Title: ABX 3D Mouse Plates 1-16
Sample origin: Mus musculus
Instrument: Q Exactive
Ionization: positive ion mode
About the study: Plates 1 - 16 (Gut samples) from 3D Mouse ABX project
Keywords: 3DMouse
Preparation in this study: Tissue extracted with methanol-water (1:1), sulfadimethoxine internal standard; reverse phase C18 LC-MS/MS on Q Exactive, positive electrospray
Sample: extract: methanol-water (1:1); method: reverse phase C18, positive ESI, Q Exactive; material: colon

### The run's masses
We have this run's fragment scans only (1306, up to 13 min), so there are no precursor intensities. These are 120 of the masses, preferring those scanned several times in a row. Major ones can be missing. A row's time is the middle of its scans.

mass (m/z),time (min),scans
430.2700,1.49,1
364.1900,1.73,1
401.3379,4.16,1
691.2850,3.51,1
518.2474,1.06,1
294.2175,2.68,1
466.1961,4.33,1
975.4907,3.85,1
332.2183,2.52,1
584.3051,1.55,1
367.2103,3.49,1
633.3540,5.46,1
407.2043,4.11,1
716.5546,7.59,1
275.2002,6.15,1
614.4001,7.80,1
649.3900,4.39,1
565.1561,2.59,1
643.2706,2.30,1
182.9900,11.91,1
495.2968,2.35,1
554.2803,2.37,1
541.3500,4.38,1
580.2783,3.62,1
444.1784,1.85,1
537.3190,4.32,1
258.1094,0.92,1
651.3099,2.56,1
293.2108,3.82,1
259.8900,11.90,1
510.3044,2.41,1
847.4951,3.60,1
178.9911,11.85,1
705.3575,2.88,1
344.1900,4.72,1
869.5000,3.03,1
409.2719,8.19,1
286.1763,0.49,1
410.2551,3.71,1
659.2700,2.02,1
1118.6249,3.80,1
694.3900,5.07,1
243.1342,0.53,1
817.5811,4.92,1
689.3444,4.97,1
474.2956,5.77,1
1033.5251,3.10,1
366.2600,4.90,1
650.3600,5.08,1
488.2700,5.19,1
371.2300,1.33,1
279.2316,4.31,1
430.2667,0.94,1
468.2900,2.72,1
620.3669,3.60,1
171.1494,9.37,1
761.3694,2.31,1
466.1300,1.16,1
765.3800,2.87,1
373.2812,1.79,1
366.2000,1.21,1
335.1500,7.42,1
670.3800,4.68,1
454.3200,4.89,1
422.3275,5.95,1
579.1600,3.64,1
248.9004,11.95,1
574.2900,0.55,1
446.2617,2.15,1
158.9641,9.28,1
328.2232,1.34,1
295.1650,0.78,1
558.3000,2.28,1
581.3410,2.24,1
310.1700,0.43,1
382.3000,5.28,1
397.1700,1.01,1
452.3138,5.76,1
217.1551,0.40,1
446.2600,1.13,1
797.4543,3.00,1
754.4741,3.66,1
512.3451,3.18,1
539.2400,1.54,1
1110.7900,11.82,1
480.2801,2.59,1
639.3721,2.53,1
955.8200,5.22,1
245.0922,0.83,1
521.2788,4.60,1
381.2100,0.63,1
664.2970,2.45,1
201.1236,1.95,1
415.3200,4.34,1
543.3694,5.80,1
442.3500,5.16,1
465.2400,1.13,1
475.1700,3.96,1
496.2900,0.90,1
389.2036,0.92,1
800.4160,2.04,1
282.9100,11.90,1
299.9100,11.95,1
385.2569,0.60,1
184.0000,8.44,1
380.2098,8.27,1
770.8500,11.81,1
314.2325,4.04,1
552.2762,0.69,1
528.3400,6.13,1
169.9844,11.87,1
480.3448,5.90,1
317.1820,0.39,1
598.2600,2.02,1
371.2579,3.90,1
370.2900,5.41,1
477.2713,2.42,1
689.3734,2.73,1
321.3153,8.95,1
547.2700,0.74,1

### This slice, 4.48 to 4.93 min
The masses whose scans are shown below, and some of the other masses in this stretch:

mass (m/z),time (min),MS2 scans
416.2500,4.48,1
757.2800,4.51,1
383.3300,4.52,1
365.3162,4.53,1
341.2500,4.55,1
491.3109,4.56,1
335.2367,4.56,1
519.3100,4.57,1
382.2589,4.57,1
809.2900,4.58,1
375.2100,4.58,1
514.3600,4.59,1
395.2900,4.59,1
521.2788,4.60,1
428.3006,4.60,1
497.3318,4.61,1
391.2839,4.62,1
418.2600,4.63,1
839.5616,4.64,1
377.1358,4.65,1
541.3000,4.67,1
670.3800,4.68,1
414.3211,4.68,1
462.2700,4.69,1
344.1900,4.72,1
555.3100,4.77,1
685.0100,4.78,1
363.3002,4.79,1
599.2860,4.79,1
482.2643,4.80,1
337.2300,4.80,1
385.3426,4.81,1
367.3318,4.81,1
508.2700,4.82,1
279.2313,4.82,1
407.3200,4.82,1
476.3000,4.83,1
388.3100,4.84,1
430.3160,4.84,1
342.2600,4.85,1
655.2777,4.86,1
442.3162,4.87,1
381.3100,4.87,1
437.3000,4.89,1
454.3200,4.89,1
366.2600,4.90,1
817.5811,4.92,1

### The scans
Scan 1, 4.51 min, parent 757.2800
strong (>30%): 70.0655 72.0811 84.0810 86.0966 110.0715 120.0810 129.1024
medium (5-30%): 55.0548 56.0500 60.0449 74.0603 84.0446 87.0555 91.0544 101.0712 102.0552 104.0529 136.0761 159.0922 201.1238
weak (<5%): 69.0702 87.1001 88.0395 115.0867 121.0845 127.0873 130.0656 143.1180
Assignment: Formula C29H48N4O17S ([M+H]+), rings plus double bonds: 8. No structure assigned.
Peaks: 55.0548: C4H7+; 56.0500: C3H6N+; 60.0449: C2H6NO+; 70.0655: C4H8N+; 72.0811: C4H10N+; 74.0603: C3H8NO+; 84.0446: C4H6NO+; 84.0810: C5H10N+; 86.0966: C5H12N+; 87.0555: C3H7N2O+; 91.0544: C7H7+; 101.0712: C4H9N2O+; 102.0552: C4H8NO2+; 104.0529: C4H10NS+; 110.0715: C5H8N3+; 136.0761: C8H10NO+; 159.0922: C10H11N2+; 201.1238: C9H17N2O3+

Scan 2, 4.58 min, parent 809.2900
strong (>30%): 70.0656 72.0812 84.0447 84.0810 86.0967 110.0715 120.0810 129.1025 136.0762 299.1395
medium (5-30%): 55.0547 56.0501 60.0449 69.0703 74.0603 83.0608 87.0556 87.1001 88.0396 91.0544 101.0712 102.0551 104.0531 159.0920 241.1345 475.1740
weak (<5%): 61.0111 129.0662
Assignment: Fragments with one fitting formula: 159.0920 C10H11N2+, 136.0762 C8H10NO+, 110.0715 C5H8N3+, 102.0551 C4H8NO2+, 101.0712 C4H9N2O+, 91.0544 C7H7+, 88.0396 C3H6NO2+, 87.0556 C3H7N2O+, 86.0967 C5H12N+, 84.0810 C5H10N+, 84.0447 C4H6NO+, 83.0608 C4H7N2+, 74.0603 C3H8NO+, 72.0812 C4H10N+, 70.0656 C4H8N+, 69.0703 C5H9+, 60.0449 C2H6NO+, 56.0501 C3H6N+, 55.0547 C4H7+. Commonly read as 136.0762 (tyrosine immonium), 110.0715 (histidine immonium), 86.0967 (leucine or isoleucine immonium), though other structures fit. Formula: undetermined. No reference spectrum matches.

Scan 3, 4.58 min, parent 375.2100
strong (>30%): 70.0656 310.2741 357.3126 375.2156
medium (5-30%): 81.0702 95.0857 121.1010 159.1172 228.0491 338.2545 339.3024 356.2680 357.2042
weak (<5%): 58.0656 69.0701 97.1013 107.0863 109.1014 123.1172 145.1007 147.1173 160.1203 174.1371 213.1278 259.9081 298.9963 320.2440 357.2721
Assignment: Fragments with one fitting formula: 159.1172 C12H15+, 147.1173 C11H15+, 145.1007 C11H13+, 123.1172 C9H15+, 121.1010 C9H13+, 109.1014 C8H13+, 107.0863 C8H11+, 97.1013 C7H13+, 95.0857 C7H11+, 81.0702 C6H9+, 70.0656 C4H8N+, 69.0701 C5H9+, 58.0656 C3H8N+. Commonly read as 70.0656 (proline immonium), though other structures fit. Formula: undetermined. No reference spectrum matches.

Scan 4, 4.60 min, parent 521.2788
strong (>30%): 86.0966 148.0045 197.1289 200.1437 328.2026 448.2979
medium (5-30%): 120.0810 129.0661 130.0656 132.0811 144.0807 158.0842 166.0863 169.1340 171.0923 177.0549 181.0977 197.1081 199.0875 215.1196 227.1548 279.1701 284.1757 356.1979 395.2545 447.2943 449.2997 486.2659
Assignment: Fragments with one fitting formula: 171.0923 C11H11N2+, 169.1340 C9H17N2O+, 144.0807 C10H10N+, 132.0811 C9H10N+, 130.0656 C9H8N+, 129.0661 C5H9N2O2+, 86.0966 C5H12N+. Commonly read as 130.0656 (indole methylene), 86.0966 (leucine or isoleucine immonium), though other structures fit. Formula: undetermined. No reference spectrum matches.

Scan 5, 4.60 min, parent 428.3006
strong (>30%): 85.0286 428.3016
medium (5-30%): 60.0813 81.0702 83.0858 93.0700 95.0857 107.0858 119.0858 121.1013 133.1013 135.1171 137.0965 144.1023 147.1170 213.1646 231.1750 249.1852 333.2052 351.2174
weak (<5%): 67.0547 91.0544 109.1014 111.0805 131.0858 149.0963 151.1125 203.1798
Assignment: Lipid: CAR 16:2;O2 (C23H41NO6, [M+H]+). The places of the oxygens and of any double bond are not determined.
Peaks: 60.0813: C3H10N+; 67.0547: C5H7+; 81.0702: C6H9+; 83.0858: C6H11+; 85.0286: C4H5O2+; 91.0544: C7H7+; 93.0700: C7H9+; 95.0857: C7H11+; 107.0858: C8H11+; 109.1014: C8H13+; 119.0858: C9H11+; 121.1013: C9H13+; 133.1013: C10H13+; 135.1171: C10H15+; 137.0965: C9H13O+; 144.1023: C7H14NO2+; 147.1170: C11H15+; 149.0963: C10H13O+; 151.1125: C10H15O+; 203.1798: C15H23+; 213.1646: C16H21+; 231.1750: C16H23O+; 249.1852: C16H25O2+; 333.2052: C20H29O4+; 351.2174: C20H31O5+; 428.3016: C23H42NO6+ (precursor)

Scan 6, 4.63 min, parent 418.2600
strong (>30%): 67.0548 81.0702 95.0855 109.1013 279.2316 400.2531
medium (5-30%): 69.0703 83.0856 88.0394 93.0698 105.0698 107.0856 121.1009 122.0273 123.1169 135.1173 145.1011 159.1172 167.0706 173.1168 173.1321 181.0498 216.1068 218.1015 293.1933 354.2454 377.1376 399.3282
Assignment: C21H40NO5S+; most likely C21H39NO5S as [M+H]+. No structure assigned.
Peaks: 67.0548: C5H7+; 69.0703: C5H9+; 81.0702: C6H9+; 83.0856: C6H11+; 88.0394: C3H6NO2+; 93.0698: C7H9+; 95.0855: C7H11+; 105.0698: C8H9+; 107.0856: C8H11+; 109.1013: C8H13+; 121.1009: C9H13+; 122.0273: C3H8NO2S+; 123.1169: C9H15+; 135.1173: C10H15+; 145.1011: C11H13+; 159.1172: C12H15+; 167.0706: C9H11O3+; 173.1168: C9H17O3+; 173.1321: C13H17+; 181.0498: C9H9O4+; 216.1068: C10H18NO2S+; 279.2316: C18H31O2+; 293.1933: C18H29OS+; 354.2454: C20H36NO2S+; 400.2531: C21H38NO4S+
Structure candidates for C21H39NO5S [M+H]+, most likely first: 0.12 CCCCCC(O)C(CC=CCCCCCCCC(=O)O)SCC(N)C(=O)O (in silico); 0.88 none of these

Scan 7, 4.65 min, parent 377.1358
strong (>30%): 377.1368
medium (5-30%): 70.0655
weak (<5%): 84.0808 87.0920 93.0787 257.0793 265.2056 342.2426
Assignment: Fragments with one fitting formula: 87.0920 C4H11N2+, 84.0808 C5H10N+, 70.0655 C4H8N+. Commonly read as 84.0808 (lysine or pipecolate immonium), 70.0655 (proline immonium), though other structures fit. Candidate ion formulas, none certain: C19H25N2O2S2+, score 0.29; C19H17N6O3+, score 0.14. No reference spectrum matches.

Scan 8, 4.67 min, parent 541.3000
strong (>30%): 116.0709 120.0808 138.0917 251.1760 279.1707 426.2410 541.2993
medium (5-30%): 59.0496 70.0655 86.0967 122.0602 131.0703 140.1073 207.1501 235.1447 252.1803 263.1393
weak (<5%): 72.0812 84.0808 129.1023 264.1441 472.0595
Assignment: C29H41N4O6+; most likely C29H40N4O6 as [M+H]+. No structure assigned.
Peaks: 59.0496: C3H7O+; 70.0655: C4H8N+; 72.0812: C4H10N+; 84.0808: C5H10N+; 86.0967: C5H12N+; 116.0709: C5H10NO2+; 122.0602: C7H8NO+; 131.0703: C6H11O3+; 138.0917: C8H12NO+; 140.1073: C8H14NO+; 207.1501: C12H19N2O+; 235.1447: C13H19N2O2+; 251.1760: C14H23N2O2+; 263.1393: C14H19N2O3+; 279.1707: C15H23N2O3+; 541.2993: C29H41N4O6+ (precursor)

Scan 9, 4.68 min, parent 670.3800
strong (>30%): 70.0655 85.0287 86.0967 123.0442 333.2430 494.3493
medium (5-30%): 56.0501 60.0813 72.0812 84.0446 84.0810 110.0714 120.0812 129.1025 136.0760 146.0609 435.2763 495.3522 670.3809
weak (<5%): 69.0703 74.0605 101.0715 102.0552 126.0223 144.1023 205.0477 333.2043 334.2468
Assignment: C34H56NO12+; most likely C34H55NO12 as [M+H]+. No structure assigned. This scan alone may not settle the call.
Peaks: 56.0501: C3H6N+; 60.0813: C3H10N+; 70.0655: C4H8N+; 72.0812: C4H10N+; 84.0446: C4H6NO+; 84.0810: C5H10N+; 85.0287: C4H5O2+; 86.0967: C5H12N+; 123.0442: C7H7O2+; 136.0760: C8H10NO+; 144.1023: C7H14NO2+; 146.0609: C9H8NO+; 333.2430: C21H33O3+; 435.2763: C25H39O6+; 494.3493: C28H48NO6+; 670.3809: C34H56NO12+ (precursor)
Structure candidates for C34H55NO12 [M+H]+, most likely first: 0.18 C[N+](C)(C)CC(CC(=O)[O-])OC(=O)CCCCCCCCCCCCCCc1cc(O)cc(OC2OC(C(=O)O)C(O)C(O)C2O)c1 (in silico); 0.82 none of these

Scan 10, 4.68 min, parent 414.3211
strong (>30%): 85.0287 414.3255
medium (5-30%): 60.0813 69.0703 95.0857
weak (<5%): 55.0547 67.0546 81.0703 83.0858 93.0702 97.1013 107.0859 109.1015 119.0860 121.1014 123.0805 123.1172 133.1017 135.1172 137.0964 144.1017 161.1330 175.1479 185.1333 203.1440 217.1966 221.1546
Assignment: CAR 16:1;O, C23H43NO5, [M+H]+; acylcarnitine by its class-specific fragments. Only the carbons, unsaturation and extra oxygens of the chain are known.
Peaks: 60.0813: C3H10N+; 69.0703: C5H9+; 81.0703: C6H9+; 83.0858: C6H11+; 85.0287: C4H5O2+; 95.0857: C7H11+; 221.1546: C14H21O2+; 414.3255: C23H44NO5+ (precursor)

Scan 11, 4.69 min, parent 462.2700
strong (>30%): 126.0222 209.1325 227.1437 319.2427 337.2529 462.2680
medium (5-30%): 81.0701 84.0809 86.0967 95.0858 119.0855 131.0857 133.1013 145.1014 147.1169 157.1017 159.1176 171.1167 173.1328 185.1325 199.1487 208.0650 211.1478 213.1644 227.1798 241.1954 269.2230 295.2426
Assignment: Ion formula probably C26H40NO4S+.
Peaks: 81.0701: C6H9+; 84.0809: C5H10N+; 86.0967: C5H12N+; 95.0858: C7H11+; 119.0855: C9H11+; 126.0222: C2H8NO3S+; 131.0857: C10H11+; 133.1013: C10H13+; 145.1014: C11H13+; 147.1169: C11H15+; 157.1017: C12H13+; 159.1176: C12H15+; 171.1167: C13H15+; 173.1328: C13H17+; 185.1325: C14H17+; 199.1487: C15H19+; 208.0650: C7H14NO4S+; 209.1325: C16H17+; 211.1478: C16H19+; 213.1644: C16H21+; 227.1437: C16H19O+; 227.1798: C17H23+; 241.1954: C18H25+; 295.2426: C22H31+; 319.2427: C24H31+; 337.2529: C24H33O+; 462.2680: C26H40NO4S+ (precursor)

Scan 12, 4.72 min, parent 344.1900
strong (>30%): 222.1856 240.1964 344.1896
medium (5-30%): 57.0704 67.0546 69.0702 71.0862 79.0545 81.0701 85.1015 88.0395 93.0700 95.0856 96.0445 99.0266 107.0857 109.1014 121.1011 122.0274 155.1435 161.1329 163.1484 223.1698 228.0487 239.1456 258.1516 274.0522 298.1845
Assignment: C17H30NO4S+; most likely C17H29NO4S as [M+H]+. No structure assigned.
Peaks: 57.0704: C4H9+; 67.0546: C5H7+; 69.0702: C5H9+; 71.0862: C5H11+; 79.0545: C6H7+; 81.0701: C6H9+; 85.1015: C6H13+; 88.0395: C3H6NO2+; 93.0700: C7H9+; 95.0856: C7H11+; 96.0445: C5H6NO+; 99.0266: C5H7S+; 107.0857: C8H11+; 109.1014: C8H13+; 121.1011: C9H13+; 122.0274: C3H8NO2S+; 155.1435: C10H19O+; 161.1329: C12H17+; 163.1484: C12H19+; 222.1856: C14H24NO+; 223.1698: C14H23O2+; 240.1964: C14H26NO2+; 258.1516: C13H24NO2S+; 298.1845: C16H28NO2S+; 344.1896: C17H30NO4S+ (precursor)

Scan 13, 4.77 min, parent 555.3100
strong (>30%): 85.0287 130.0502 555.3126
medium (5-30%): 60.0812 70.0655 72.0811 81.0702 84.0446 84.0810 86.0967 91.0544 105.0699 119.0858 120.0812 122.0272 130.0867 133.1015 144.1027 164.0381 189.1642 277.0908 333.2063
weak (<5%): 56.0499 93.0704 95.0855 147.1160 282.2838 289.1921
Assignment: Fragments with one fitting formula: 144.1027 C7H14NO2+, 133.1015 C10H13+, 130.0867 C6H12NO2+, 130.0502 C5H8NO3+, 119.0858 C9H11+, 105.0699 C8H9+, 93.0704 C7H9+, 91.0544 C7H7+, 86.0967 C5H12N+, 85.0287 C4H5O2+, 84.0810 C5H10N+, 84.0446 C4H6NO+, 81.0702 C6H9+, 72.0811 C4H10N+, 70.0655 C4H8N+, 60.0812 C3H10N+, 56.0499 C3H6N+. Commonly read as 86.0967 (leucine or isoleucine immonium), 85.0287 (the acylcarnitine marker), 84.0446 (glutamate or glutamine fragment), though other structures fit. Candidate ion formulas, none certain: C28H47N2O7S+, score 0.27. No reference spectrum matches.

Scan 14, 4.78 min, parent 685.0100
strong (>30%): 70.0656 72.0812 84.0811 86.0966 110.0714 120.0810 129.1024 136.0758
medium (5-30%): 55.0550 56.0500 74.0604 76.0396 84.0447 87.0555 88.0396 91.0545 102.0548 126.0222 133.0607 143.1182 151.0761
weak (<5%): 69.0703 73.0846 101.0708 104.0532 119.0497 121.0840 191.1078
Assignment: Fragments with one fitting formula: 151.0761 C9H11O2+, 143.1182 C7H15N2O+, 110.0714 C5H8N3+, 102.0548 C4H8NO2+, 91.0545 C7H7+, 88.0396 C3H6NO2+, 87.0555 C3H7N2O+, 86.0966 C5H12N+, 84.0811 C5H10N+, 84.0447 C4H6NO+, 76.0396 C2H6NO2+, 74.0604 C3H8NO+, 72.0812 C4H10N+, 70.0656 C4H8N+, 56.0500 C3H6N+, 55.0550 C4H7+. Commonly read as 110.0714 (histidine immonium), 86.0966 (leucine or isoleucine immonium), 84.0811 (lysine or pipecolate immonium), though other structures fit. Formula: undetermined. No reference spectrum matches.

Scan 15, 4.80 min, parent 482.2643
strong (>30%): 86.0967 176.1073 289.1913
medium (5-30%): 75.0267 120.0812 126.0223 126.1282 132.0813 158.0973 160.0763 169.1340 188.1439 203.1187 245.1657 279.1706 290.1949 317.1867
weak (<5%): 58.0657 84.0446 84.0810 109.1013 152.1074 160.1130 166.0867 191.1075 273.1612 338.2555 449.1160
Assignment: Fragments with one fitting formula: 169.1340 C9H17N2O+, 158.0973 C11H12N+, 132.0813 C9H10N+, 126.1282 C8H16N+, 86.0967 C5H12N+. Commonly read as 86.0967 (leucine or isoleucine immonium), though other structures fit. Candidate ion formulas, none certain: C27H36N3O5+, score 0.11. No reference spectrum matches.

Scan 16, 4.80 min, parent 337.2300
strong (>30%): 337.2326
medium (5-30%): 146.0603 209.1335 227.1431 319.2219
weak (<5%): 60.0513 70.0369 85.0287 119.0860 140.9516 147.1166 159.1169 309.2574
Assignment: Fragments with one fitting formula: 159.1169 C12H15+, 147.1166 C11H15+, 119.0860 C9H11+, 85.0287 C4H5O2+. Candidate ion formulas, none certain: C19H33N2OS+, score 0.08. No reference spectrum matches.

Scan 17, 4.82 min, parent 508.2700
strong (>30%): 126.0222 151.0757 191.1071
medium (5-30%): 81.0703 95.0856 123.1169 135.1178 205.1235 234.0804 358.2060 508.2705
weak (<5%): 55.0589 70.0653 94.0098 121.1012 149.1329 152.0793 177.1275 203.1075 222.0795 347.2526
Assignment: C27H42NO6S+; most likely C27H41NO6S as [M+H]+. No structure assigned.
Peaks: 81.0703: C6H9+; 95.0856: C7H11+; 123.1169: C9H15+; 126.0222: C2H8NO3S+; 135.1178: C10H15+; 149.1329: C11H17+; 151.0757: C9H11O2+; 177.1275: C12H17O+; 191.1071: C12H15O2+; 205.1235: C13H17O2+; 234.0804: C9H16NO4S+; 358.2060: C18H32NO4S+; 508.2705: C27H42NO6S+ (precursor)
Structure candidates for C27H41NO6S [M+H]+, most likely first: 0.21 CC(=CCCC1(C)CCc2cc(O)c(C)c(C)c2O1)CCC=C(C)CCC(=O)NCCS(=O)(=O)O (in silico); 0.79 none of these

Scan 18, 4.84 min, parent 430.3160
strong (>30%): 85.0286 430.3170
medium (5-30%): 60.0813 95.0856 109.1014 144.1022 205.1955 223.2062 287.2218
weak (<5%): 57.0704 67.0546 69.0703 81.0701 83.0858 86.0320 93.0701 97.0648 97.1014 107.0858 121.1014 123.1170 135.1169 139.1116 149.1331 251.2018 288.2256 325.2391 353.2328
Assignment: Level 3: CAR 16:1;O2 | C23H43NO6 | [M+H]+. Only the carbons, unsaturation and extra oxygens of the chain are known.
Peaks: 60.0813: C3H10N+; 81.0701: C6H9+; 85.0286: C4H5O2+; 95.0856: C7H11+; 109.1014: C8H13+; 135.1169: C10H15+; 144.1022: C7H14NO2+; 205.1955: C15H25+; 223.2062: C15H27O+; 287.2218: C16H31O4+; 430.3170: C23H44NO6+ (precursor)

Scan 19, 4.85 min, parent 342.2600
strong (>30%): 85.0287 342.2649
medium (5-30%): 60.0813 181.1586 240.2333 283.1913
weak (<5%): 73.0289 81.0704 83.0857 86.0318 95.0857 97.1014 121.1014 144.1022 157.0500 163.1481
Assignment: Fragments with one fitting formula: 85.0287 C4H5O2+, 60.0813 C3H10N+. Commonly read as 85.0287 (the acylcarnitine marker), though other structures fit. Formula: undetermined. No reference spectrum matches.

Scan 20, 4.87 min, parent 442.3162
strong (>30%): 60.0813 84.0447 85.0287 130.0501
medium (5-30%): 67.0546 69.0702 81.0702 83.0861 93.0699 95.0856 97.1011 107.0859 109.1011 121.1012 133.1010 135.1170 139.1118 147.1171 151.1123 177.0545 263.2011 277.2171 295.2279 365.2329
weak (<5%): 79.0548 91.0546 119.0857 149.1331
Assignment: [M+H]+ of CAR 17:2;O2, C24H43NO6 (rule-based lipid annotation). Only the carbons, unsaturation and extra oxygens of the chain are known.
Peaks: 60.0813: C3H10N+; 67.0546: C5H7+; 69.0702: C5H9+; 79.0548: C6H7+; 81.0702: C6H9+; 83.0861: C6H11+; 84.0447: C4H6NO+; 85.0287: C4H5O2+; 91.0546: C7H7+; 93.0699: C7H9+; 95.0856: C7H11+; 97.1011: C7H13+; 107.0859: C8H11+; 109.1011: C8H13+; 119.0857: C9H11+; 121.1012: C9H13+; 130.0501: C5H8NO3+; 133.1010: C10H13+; 135.1170: C10H15+; 139.1118: C9H15O+; 147.1171: C11H15+; 149.1331: C11H17+; 151.1123: C10H15O+; 177.0545: C10H9O3+; 263.2011: C17H27O2+; 277.2171: C18H29O2+; 295.2279: C18H31O3+; 365.2329: C21H33O5+

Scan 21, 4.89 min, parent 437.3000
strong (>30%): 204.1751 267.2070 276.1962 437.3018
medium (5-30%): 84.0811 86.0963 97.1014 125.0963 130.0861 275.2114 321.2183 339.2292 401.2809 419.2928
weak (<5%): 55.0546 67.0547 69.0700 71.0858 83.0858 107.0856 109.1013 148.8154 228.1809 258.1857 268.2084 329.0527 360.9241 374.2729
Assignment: Ion formula probably C24H41N2O5+.
Peaks: 67.0547: C5H7+; 71.0858: C5H11+; 83.0858: C6H11+; 84.0811: C5H10N+; 86.0963: C5H12N+; 97.1014: C7H13+; 125.0963: C8H13O+; 130.0861: C6H12NO2+; 204.1751: C14H22N+; 258.1857: C17H24NO+; 267.2070: C15H27N2O2+; 275.2114: C17H27N2O+; 276.1962: C17H26NO2+; 321.2183: C18H29N2O3+; 339.2292: C18H31N2O4+; 401.2809: C24H37N2O3+; 419.2928: C24H39N2O4+; 437.3018: C24H41N2O5+ (precursor)

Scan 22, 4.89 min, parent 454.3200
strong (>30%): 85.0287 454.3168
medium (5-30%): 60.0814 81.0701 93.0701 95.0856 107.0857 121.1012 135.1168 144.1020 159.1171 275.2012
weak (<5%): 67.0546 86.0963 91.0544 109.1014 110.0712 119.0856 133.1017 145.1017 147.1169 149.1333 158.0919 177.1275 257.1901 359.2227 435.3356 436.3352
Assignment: Fragments with one fitting formula: 159.1171 C12H15+, 145.1017 C11H13+, 135.1168 C10H15+, 133.1017 C10H13+, 121.1012 C9H13+, 107.0857 C8H11+, 95.0856 C7H11+, 93.0701 C7H9+, 85.0287 C4H5O2+, 81.0701 C6H9+, 60.0814 C3H10N+. Commonly read as 85.0287 (the acylcarnitine marker), though other structures fit. Formula: undetermined. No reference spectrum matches.

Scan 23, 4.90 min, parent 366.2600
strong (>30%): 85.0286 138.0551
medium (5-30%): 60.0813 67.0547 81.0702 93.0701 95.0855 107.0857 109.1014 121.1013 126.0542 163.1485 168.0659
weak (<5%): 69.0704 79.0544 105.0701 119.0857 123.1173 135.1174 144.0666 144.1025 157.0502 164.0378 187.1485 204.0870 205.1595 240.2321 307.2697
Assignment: Fragments with one fitting formula: 163.1485 C12H19+, 121.1013 C9H13+, 109.1014 C8H13+, 107.0857 C8H11+, 95.0855 C7H11+, 93.0701 C7H9+, 85.0286 C4H5O2+, 81.0702 C6H9+, 67.0547 C5H7+, 60.0813 C3H10N+. Commonly read as 85.0286 (the acylcarnitine marker), though other structures fit. Formula: undetermined. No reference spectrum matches.

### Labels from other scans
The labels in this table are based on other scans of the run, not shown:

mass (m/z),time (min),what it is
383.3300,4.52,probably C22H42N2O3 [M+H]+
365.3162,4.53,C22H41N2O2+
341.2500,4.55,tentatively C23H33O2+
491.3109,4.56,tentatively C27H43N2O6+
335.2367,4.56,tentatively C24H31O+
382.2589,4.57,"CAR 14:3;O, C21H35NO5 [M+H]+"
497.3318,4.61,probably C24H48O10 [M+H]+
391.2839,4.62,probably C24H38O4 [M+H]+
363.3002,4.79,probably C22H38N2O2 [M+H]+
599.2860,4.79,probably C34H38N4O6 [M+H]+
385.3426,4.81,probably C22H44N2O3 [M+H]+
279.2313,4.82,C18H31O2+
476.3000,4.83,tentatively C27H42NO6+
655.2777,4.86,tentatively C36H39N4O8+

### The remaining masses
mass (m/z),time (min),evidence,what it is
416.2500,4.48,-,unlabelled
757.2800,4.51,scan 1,probably C29H48N4O17S [M+H]+
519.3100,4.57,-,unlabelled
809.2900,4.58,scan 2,unlabelled
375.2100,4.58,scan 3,unlabelled
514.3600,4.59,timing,probably [M+NH4]+ of the molecule that gives 497.3318 (C24H48O10)
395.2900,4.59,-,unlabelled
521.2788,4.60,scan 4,unlabelled
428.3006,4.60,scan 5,"CAR 16:2;O2, C23H41NO6 [M+H]+"
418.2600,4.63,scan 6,probably C21H39NO5S [M+H]+
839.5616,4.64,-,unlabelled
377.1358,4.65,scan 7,unlabelled
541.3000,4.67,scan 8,probably C29H40N4O6 [M+H]+
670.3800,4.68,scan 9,probably C34H55NO12 [M+H]+
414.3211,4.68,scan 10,"CAR 16:1;O, C23H43NO5 [M+H]+"
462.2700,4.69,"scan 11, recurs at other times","tentatively C26H40NO4S+ (perhaps background, or a peak's tail)"
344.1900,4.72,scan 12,probably C17H29NO4S [M+H]+
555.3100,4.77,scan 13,unlabelled
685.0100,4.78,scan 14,unlabelled
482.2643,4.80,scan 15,unlabelled
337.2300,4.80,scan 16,unlabelled
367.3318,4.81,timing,probably [M+H-H2O]+ of the molecule that gives 385.3426 (C22H44N2O3)
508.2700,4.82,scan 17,probably C27H41NO6S [M+H]+
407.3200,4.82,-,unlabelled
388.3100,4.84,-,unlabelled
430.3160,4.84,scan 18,"CAR 16:1;O2, C23H43NO6 [M+H]+"
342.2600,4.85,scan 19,unlabelled
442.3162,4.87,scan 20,"CAR 17:2;O2, C24H43NO6 [M+H]+"
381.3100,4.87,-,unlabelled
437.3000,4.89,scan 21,tentatively C24H41N2O5+
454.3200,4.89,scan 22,unlabelled
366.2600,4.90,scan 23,unlabelled
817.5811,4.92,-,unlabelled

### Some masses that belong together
- At 4.61 min, 2 masses probably come from one molecule, C24H48O10: 497.3318 [M+H]+ and 514.3600 [M+NH4]+.
- At 4.81 min, 2 masses probably come from one molecule, C22H44N2O3: 385.3426 [M+H]+ and 367.3318 [M+H-H2O]+.